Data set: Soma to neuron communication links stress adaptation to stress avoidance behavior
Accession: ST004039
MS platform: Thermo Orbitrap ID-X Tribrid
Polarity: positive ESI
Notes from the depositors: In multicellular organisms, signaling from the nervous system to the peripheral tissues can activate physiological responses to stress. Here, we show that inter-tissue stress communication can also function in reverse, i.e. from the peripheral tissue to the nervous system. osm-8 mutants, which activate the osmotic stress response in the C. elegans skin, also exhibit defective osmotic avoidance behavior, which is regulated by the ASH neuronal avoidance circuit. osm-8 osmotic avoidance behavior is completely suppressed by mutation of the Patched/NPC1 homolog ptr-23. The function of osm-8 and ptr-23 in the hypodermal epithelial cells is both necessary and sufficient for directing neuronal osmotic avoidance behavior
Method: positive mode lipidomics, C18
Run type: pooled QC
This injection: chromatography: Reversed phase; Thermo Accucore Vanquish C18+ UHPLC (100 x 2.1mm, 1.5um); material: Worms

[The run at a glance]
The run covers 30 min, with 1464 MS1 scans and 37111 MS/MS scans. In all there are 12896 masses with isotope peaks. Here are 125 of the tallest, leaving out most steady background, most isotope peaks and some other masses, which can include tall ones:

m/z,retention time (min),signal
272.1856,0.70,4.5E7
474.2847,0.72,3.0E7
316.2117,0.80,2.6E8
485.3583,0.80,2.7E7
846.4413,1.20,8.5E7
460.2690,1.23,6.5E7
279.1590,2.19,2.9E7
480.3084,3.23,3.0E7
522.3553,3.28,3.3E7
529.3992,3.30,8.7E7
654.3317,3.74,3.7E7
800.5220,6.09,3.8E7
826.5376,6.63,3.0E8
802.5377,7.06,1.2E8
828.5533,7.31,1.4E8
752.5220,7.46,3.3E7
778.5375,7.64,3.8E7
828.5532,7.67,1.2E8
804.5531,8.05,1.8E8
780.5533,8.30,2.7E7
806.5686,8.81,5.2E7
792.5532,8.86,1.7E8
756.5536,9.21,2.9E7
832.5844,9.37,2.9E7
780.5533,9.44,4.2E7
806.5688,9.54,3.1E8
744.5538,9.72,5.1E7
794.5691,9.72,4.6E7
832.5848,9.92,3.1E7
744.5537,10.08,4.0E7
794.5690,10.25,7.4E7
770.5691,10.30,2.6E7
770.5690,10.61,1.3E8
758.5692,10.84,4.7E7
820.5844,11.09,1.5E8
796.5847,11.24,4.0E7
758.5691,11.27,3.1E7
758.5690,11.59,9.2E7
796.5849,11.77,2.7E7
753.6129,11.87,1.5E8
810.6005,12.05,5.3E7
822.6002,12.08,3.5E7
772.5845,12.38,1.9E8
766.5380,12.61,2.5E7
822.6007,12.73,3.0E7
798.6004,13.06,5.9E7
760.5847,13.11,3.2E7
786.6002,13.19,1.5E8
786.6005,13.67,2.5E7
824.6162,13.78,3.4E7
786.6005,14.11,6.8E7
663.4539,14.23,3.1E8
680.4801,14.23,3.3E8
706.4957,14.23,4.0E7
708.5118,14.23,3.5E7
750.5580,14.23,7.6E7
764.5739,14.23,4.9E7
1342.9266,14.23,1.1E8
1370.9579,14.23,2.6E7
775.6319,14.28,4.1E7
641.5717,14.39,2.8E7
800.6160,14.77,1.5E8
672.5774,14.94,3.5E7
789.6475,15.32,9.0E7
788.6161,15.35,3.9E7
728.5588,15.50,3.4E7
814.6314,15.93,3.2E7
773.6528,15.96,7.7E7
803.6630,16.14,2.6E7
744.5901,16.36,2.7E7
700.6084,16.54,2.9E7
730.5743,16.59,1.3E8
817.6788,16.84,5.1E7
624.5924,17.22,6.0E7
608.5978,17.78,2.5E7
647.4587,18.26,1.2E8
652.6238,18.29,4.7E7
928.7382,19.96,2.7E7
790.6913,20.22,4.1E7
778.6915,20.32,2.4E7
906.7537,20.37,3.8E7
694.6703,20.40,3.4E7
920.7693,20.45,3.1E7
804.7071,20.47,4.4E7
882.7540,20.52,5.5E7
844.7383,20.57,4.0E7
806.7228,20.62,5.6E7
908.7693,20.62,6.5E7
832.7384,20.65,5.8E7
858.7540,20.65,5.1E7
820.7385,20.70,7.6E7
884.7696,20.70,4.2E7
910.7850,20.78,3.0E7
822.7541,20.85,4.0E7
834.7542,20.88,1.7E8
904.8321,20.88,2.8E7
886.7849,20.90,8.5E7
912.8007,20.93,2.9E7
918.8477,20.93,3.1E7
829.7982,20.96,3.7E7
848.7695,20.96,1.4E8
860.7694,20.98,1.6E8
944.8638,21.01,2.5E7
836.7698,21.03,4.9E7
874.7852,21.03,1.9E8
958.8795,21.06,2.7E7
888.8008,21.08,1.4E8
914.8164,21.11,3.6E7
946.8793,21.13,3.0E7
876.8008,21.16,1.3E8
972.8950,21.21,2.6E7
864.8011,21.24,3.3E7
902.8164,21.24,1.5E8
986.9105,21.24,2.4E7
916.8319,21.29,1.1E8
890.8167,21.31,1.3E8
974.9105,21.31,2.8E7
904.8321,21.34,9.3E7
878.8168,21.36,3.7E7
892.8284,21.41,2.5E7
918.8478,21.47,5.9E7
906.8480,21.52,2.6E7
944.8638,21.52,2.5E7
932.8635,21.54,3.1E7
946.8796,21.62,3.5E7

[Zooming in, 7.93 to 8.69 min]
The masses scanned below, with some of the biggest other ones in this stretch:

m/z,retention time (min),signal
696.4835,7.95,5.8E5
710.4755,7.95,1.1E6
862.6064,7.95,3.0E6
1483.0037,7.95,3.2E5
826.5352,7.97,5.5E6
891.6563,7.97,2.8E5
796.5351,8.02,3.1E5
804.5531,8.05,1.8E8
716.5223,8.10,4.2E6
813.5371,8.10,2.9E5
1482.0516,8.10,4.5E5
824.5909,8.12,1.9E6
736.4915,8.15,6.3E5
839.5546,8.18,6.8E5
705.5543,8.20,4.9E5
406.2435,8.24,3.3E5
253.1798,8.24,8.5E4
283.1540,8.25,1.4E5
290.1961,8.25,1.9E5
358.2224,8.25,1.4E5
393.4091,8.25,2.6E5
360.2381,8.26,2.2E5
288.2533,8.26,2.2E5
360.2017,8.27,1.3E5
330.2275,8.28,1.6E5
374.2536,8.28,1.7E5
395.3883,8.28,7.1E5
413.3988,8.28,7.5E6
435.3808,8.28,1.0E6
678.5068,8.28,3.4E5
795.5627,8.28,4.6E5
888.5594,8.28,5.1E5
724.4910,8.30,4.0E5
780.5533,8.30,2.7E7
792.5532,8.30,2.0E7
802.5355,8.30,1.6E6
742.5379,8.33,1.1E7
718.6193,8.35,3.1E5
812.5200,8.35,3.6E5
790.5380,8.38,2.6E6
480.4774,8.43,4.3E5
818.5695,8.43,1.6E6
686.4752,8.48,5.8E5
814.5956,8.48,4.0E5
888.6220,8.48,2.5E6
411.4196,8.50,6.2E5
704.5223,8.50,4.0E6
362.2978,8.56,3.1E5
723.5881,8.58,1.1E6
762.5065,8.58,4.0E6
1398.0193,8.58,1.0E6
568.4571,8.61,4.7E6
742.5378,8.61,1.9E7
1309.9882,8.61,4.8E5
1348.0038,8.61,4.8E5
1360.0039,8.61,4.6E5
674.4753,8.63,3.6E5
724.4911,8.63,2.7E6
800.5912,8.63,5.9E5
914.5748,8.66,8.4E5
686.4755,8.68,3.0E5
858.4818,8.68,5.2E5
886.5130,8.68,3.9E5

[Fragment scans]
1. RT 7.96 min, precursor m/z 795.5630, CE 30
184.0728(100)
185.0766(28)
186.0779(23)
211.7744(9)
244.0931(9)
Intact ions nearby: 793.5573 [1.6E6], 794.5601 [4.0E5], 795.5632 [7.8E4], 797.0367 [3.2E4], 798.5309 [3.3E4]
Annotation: A weak lead: PC 36:6, C44H76NO8P, [M+NH4]+. Another ion of the same compound would help confirm this. (p = 0.55)

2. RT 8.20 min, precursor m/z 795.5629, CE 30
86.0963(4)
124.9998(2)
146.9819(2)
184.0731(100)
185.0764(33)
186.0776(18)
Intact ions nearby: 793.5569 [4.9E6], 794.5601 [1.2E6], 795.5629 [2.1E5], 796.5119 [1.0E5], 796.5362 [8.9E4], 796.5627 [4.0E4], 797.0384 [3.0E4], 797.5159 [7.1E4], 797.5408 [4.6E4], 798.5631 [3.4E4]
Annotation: A weak lead: PC 36:6, C44H76NO8P, [M+NH4]+. Another ion of the same compound would help confirm this. (p = 0.52)

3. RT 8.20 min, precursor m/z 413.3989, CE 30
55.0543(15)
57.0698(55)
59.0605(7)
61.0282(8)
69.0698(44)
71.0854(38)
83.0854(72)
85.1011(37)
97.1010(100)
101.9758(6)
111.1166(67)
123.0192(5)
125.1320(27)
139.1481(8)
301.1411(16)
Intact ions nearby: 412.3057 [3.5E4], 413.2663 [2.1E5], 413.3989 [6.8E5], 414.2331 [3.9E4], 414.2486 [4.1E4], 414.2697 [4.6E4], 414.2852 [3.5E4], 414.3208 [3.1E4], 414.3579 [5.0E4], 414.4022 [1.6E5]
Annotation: Ion C26H53O3+, likely [M+H]+ of C26H52O3; structure open. (p = 0.98)

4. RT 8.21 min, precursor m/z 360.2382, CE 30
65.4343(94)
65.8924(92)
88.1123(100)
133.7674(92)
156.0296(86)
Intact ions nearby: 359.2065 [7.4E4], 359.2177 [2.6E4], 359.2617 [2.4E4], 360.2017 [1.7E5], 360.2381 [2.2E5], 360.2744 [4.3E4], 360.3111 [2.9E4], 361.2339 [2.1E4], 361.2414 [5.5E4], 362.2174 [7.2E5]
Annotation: Best ion formula, uncertain: C18H34NO6+. This scan alone may not settle the call. Much of the strong signal is not assigned to this ion. The spectrum may be mixed.

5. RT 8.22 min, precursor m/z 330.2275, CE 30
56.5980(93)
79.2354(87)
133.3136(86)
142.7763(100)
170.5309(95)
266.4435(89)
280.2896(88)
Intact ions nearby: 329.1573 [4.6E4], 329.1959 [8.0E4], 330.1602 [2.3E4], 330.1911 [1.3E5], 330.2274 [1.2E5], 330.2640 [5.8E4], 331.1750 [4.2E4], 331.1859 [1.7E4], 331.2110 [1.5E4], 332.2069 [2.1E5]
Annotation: Best ion formula, uncertain: C17H32NO5+. This scan alone may not settle the call. Much of the strong signal is not assigned to this ion. The spectrum may be mixed.

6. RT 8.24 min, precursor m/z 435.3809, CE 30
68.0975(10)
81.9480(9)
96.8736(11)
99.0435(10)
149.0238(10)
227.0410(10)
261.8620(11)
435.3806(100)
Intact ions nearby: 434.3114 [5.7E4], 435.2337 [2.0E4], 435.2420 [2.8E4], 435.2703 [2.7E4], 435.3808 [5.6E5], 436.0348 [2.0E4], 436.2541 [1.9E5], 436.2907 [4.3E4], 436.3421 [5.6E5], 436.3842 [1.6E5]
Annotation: Comes out with scan 3, and together they fit one molecule, C26H52O3, as [M+H]+ there and [M+Na]+ here. That would make the ion C26H52NaO3+.

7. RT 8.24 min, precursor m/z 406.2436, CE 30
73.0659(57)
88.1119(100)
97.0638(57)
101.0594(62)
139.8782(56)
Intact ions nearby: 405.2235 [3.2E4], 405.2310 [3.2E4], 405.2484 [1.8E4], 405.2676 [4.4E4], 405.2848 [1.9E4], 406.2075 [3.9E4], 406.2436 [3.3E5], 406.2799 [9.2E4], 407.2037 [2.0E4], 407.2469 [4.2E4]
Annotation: Best ion formula, uncertain: C19H36NO8+. (p = 0.54)

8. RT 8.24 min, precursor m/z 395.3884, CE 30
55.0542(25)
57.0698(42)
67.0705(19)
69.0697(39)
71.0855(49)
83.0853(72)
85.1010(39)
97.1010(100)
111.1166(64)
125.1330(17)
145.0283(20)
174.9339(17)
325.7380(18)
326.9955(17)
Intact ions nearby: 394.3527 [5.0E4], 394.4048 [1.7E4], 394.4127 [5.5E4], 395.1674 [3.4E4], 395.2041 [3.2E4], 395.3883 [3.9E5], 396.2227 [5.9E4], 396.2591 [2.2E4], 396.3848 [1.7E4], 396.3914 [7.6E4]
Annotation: The ion is C26H51O2+. (p = 0.98)

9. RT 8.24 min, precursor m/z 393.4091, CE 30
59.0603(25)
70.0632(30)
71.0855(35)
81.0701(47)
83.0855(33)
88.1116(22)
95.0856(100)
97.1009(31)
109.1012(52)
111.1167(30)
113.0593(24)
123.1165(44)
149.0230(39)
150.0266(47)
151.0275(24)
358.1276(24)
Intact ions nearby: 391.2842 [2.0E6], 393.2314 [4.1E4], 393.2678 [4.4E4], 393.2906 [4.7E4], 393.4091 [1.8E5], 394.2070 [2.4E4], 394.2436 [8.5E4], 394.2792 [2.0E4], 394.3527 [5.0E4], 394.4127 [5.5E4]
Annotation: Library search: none. No formula scored well. Low-mass fragments fit 123.1165 C9H15+, 109.1012 C8H13+, 95.0856 C7H11+, 81.0701 C6H9+, 71.0855 C5H11+. The spectrum may be mixed.

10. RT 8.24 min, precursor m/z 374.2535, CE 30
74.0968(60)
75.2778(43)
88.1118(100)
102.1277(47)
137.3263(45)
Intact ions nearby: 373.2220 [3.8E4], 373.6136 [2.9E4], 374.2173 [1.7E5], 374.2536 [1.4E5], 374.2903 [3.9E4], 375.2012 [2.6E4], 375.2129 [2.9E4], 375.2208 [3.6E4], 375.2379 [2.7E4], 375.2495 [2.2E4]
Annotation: Best ion formula, uncertain: C19H36NO6+. (p = 0.57) The spectrum may be mixed.

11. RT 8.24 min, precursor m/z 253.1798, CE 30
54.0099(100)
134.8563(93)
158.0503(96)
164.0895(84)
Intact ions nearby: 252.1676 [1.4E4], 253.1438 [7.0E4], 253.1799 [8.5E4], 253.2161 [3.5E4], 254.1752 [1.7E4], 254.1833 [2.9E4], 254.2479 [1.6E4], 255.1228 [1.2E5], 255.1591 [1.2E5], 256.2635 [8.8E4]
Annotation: Best ion formula, uncertain: C15H25O3+. This scan alone may not settle the call. Much of the strong signal is not assigned to this ion. The spectrum may be mixed.

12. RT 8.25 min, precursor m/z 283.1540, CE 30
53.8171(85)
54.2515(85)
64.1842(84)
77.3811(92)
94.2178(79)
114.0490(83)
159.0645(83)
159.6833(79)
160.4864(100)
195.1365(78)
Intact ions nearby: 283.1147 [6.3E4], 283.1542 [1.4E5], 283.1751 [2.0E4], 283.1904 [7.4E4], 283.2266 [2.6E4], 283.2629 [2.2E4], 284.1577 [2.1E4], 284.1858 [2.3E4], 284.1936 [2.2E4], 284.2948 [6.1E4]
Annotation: The ion is C15H23O5+. This scan alone may not settle the call. Much of the strong signal is not assigned to this ion. The spectrum may be mixed.

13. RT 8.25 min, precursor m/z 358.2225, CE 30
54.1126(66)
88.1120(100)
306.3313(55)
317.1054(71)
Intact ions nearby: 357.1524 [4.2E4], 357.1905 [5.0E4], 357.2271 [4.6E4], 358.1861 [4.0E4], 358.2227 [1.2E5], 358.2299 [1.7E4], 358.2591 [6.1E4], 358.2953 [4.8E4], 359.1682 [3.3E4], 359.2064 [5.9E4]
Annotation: Best ion formula, uncertain: C18H32NO6+. Another ion of the same compound would help confirm this. Much of the strong signal is not assigned to this ion. The spectrum may be mixed.

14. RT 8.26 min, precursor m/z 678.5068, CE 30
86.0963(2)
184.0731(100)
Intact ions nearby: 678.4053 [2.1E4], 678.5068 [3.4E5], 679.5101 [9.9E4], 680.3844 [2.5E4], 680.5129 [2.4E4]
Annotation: PC 28:0, C36H72NO8P, [M+H]+; phosphatidylcholine by its class-specific fragments. Only the total of carbons and double bonds is known.

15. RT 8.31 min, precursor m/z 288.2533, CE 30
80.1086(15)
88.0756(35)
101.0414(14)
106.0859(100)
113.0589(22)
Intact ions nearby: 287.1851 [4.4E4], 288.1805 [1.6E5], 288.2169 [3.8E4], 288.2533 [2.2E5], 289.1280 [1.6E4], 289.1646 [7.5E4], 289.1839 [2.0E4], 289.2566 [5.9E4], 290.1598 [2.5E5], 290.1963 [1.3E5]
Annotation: Ion C16H34NO3+, likely [M+H]+ of C16H33NO3; structure open. (p = 0.88).
Chance of each structure for C16H33NO3 [M+H]+:
  Lauryl diethanolamide, CCCCCCCCCCCC(=O)N(CCO)CCO 0.32
  something else 0.68

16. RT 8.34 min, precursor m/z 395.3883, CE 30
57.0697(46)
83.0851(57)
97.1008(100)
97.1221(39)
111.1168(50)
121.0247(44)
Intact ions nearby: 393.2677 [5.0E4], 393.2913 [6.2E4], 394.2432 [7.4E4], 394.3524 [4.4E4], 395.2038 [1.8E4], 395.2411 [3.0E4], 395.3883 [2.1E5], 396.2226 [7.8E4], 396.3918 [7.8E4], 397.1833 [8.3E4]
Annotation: The ion is C26H51O2+. (p = 0.92).
Chance of each structure for C26H50O2 [M+H]+:
  Myristoleyl laurate, CCCCC=CCCCCCCCCOC(=O)CCCCCCCCCCC 0.10
  octyl (Z)-octadec-9-enoate, CCCCCCCCC=CCCCCCCCC(=O)OCCCCCCCC 0.07
  something else 0.83

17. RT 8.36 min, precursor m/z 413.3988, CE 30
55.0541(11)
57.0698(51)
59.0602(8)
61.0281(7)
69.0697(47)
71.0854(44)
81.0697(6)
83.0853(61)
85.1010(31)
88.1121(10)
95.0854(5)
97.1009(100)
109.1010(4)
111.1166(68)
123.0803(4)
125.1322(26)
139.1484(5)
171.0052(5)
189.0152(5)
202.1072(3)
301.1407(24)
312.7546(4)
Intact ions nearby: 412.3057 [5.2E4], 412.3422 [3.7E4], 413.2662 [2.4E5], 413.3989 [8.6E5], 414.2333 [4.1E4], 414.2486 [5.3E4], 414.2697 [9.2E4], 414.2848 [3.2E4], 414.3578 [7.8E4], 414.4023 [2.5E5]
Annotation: Ion C26H53O3+, likely [M+H]+ of C26H52O3; structure open. (p = 0.97)

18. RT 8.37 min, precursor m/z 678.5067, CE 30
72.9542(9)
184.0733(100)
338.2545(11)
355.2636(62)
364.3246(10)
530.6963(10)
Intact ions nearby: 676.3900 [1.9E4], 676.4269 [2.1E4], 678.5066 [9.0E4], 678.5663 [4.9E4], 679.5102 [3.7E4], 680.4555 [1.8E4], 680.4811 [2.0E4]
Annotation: Lipid: PC 28:0 (C36H72NO8P, [M+H]+).

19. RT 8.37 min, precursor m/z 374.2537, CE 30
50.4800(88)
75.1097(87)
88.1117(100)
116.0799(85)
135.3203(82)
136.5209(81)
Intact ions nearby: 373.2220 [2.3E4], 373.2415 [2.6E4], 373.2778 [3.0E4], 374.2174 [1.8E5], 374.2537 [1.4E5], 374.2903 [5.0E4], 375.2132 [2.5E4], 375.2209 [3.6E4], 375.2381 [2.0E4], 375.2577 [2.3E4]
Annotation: Best ion formula, uncertain: C19H36NO6+. This scan alone may not settle the call. Much of the strong signal is not assigned to this ion. The spectrum may be mixed.

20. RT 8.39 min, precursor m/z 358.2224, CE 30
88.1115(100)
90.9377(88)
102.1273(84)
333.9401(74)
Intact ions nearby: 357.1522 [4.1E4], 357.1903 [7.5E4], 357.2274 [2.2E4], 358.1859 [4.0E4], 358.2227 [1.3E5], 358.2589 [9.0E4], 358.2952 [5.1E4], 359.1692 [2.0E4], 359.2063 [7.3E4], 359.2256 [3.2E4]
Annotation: Best ion formula, uncertain: C18H32NO6+. Another ion of the same compound would help confirm this. (p = 0.88) The spectrum may be mixed.

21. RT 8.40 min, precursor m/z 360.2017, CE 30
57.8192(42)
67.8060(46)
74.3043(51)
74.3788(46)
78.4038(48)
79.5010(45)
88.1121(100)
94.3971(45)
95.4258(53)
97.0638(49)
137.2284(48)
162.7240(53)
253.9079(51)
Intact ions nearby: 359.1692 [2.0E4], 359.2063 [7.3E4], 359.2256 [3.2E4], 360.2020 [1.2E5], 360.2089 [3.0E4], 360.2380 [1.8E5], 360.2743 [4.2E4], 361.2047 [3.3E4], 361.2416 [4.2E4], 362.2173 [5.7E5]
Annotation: Best ion formula, uncertain: C17H30NO7+. This scan alone may not settle the call. Much of the strong signal is not assigned to this ion. The spectrum may be mixed.

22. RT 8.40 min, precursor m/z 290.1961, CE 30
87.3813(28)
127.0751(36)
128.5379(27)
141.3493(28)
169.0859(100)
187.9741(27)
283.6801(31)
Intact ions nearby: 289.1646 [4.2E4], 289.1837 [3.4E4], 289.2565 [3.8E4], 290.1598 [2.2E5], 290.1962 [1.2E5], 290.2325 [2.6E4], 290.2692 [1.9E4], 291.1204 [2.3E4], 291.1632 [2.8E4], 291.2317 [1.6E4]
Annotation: Best ion formula, uncertain: C14H28NO5+. This scan alone may not settle the call. Much of the strong signal is not assigned to this ion. The spectrum may be mixed.

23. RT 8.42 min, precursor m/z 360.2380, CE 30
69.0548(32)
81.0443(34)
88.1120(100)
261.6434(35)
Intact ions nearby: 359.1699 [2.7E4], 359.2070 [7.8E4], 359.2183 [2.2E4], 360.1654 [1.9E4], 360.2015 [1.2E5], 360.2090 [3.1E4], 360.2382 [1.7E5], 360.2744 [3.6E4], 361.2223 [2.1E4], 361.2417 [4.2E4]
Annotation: Best ion formula, uncertain: C18H34NO6+. This scan alone may not settle the call. The spectrum may be mixed.

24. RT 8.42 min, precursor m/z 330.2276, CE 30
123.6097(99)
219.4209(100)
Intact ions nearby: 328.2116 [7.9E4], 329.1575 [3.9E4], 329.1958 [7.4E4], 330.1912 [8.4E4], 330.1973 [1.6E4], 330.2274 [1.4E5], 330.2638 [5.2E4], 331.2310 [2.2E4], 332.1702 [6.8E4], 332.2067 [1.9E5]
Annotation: Best ion formula, uncertain: C17H32NO5+. This scan alone may not settle the call. Much of the strong signal is not assigned to this ion. The spectrum may be mixed.

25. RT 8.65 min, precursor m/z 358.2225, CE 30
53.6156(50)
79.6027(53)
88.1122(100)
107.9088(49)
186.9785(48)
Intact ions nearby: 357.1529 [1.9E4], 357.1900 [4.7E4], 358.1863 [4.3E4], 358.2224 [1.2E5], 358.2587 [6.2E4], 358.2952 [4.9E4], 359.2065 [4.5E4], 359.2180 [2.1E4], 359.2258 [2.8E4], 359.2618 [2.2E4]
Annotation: Best ion formula, uncertain: C18H32NO6+. Another ion of the same compound would help confirm this. Much of the strong signal is not assigned to this ion. The spectrum may be mixed.

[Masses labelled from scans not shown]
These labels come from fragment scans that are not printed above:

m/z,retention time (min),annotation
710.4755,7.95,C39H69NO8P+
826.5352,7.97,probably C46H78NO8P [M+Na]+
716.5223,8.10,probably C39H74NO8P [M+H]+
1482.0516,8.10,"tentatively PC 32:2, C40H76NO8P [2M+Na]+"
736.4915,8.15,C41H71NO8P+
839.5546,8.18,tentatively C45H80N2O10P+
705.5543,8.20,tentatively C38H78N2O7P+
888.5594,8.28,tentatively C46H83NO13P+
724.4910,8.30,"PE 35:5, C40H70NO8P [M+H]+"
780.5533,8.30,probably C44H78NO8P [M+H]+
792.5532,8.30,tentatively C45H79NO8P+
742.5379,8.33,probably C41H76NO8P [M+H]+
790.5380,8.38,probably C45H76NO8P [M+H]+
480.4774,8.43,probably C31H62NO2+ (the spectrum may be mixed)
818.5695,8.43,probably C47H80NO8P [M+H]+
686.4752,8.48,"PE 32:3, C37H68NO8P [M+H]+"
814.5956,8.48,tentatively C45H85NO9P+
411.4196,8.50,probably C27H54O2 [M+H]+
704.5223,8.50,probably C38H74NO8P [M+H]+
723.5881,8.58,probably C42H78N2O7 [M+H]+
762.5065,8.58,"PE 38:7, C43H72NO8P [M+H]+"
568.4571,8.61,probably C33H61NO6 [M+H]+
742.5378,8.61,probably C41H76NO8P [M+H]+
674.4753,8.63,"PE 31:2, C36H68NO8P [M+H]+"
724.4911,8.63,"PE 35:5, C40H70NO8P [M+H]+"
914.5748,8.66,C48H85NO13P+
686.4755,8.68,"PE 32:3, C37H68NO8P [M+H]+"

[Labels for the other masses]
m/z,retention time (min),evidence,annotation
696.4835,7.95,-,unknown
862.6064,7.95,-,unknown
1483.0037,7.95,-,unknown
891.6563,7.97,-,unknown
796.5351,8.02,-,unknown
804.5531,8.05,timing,probably [M+H]+ of the molecule that gives 826.5352 (C46H78NO8P)
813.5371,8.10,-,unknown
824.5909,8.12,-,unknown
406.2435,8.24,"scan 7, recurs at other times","tentatively C19H36NO8+ (perhaps background, or a peak's tail)"
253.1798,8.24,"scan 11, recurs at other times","tentatively C15H25O3+ (the spectrum may be mixed) (perhaps background, or a peak's tail)"
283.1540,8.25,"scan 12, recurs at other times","probably C15H23O5+ (the spectrum may be mixed) (perhaps background, or a peak's tail)"
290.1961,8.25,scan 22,tentatively C14H28NO5+ (the spectrum may be mixed)
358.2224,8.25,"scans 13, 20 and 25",tentatively C18H32NO6+ (the spectrum may be mixed)
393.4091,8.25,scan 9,unknown
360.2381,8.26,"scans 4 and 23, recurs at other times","tentatively C18H34NO6+ (the spectrum may be mixed) (perhaps background, or a peak's tail)"
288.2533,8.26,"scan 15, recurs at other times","probably C16H33NO3 [M+H]+ (perhaps background, or a peak's tail)"
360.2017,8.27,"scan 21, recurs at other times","tentatively C17H30NO7+ (the spectrum may be mixed) (perhaps background, or a peak's tail)"
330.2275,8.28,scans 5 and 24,tentatively C17H32NO5+ (the spectrum may be mixed)
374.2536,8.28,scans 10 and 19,tentatively C19H36NO6+ (the spectrum may be mixed)
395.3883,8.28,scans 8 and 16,C26H51O2+
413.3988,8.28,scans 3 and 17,probably C26H52O3 [M+H]+
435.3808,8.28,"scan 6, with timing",probably [M+Na]+ of the molecule that gives 413.3988 (C26H52O3)
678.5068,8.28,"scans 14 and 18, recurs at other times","PC 28:0, C36H72NO8P [M+H]+ (perhaps background, or a peak's tail)"
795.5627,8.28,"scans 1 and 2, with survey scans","probably an isotope peak of 792.5532, and not the ion that its scan alone suggests"
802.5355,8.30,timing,probably [M+Na]+ of the molecule that gives 780.5533 (C44H78NO8P)
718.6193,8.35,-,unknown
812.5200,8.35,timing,probably [M+Na]+ of the molecule that gives 790.5380 (C45H76NO8P)
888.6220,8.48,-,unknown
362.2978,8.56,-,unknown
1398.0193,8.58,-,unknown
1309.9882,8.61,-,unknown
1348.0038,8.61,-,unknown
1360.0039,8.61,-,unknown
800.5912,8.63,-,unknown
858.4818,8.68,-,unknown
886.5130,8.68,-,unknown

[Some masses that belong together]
- At 7.97 min, 2 masses probably come from one molecule, C46H78NO8P: 826.5352 [M+Na]+ and 804.5531 [M+H]+.
- At 8.28 min, 2 masses probably come from one molecule, C26H52O3: 413.3988 [M+H]+ and 435.3808 [M+Na]+.
- At 8.30 min, 2 masses probably come from one molecule, C44H78NO8P: 780.5533 [M+H]+ and 802.5355 [M+Na]+.
- At 8.38 min, 2 masses probably come from one molecule, C45H76NO8P: 790.5380 [M+H]+ and 812.5200 [M+Na]+.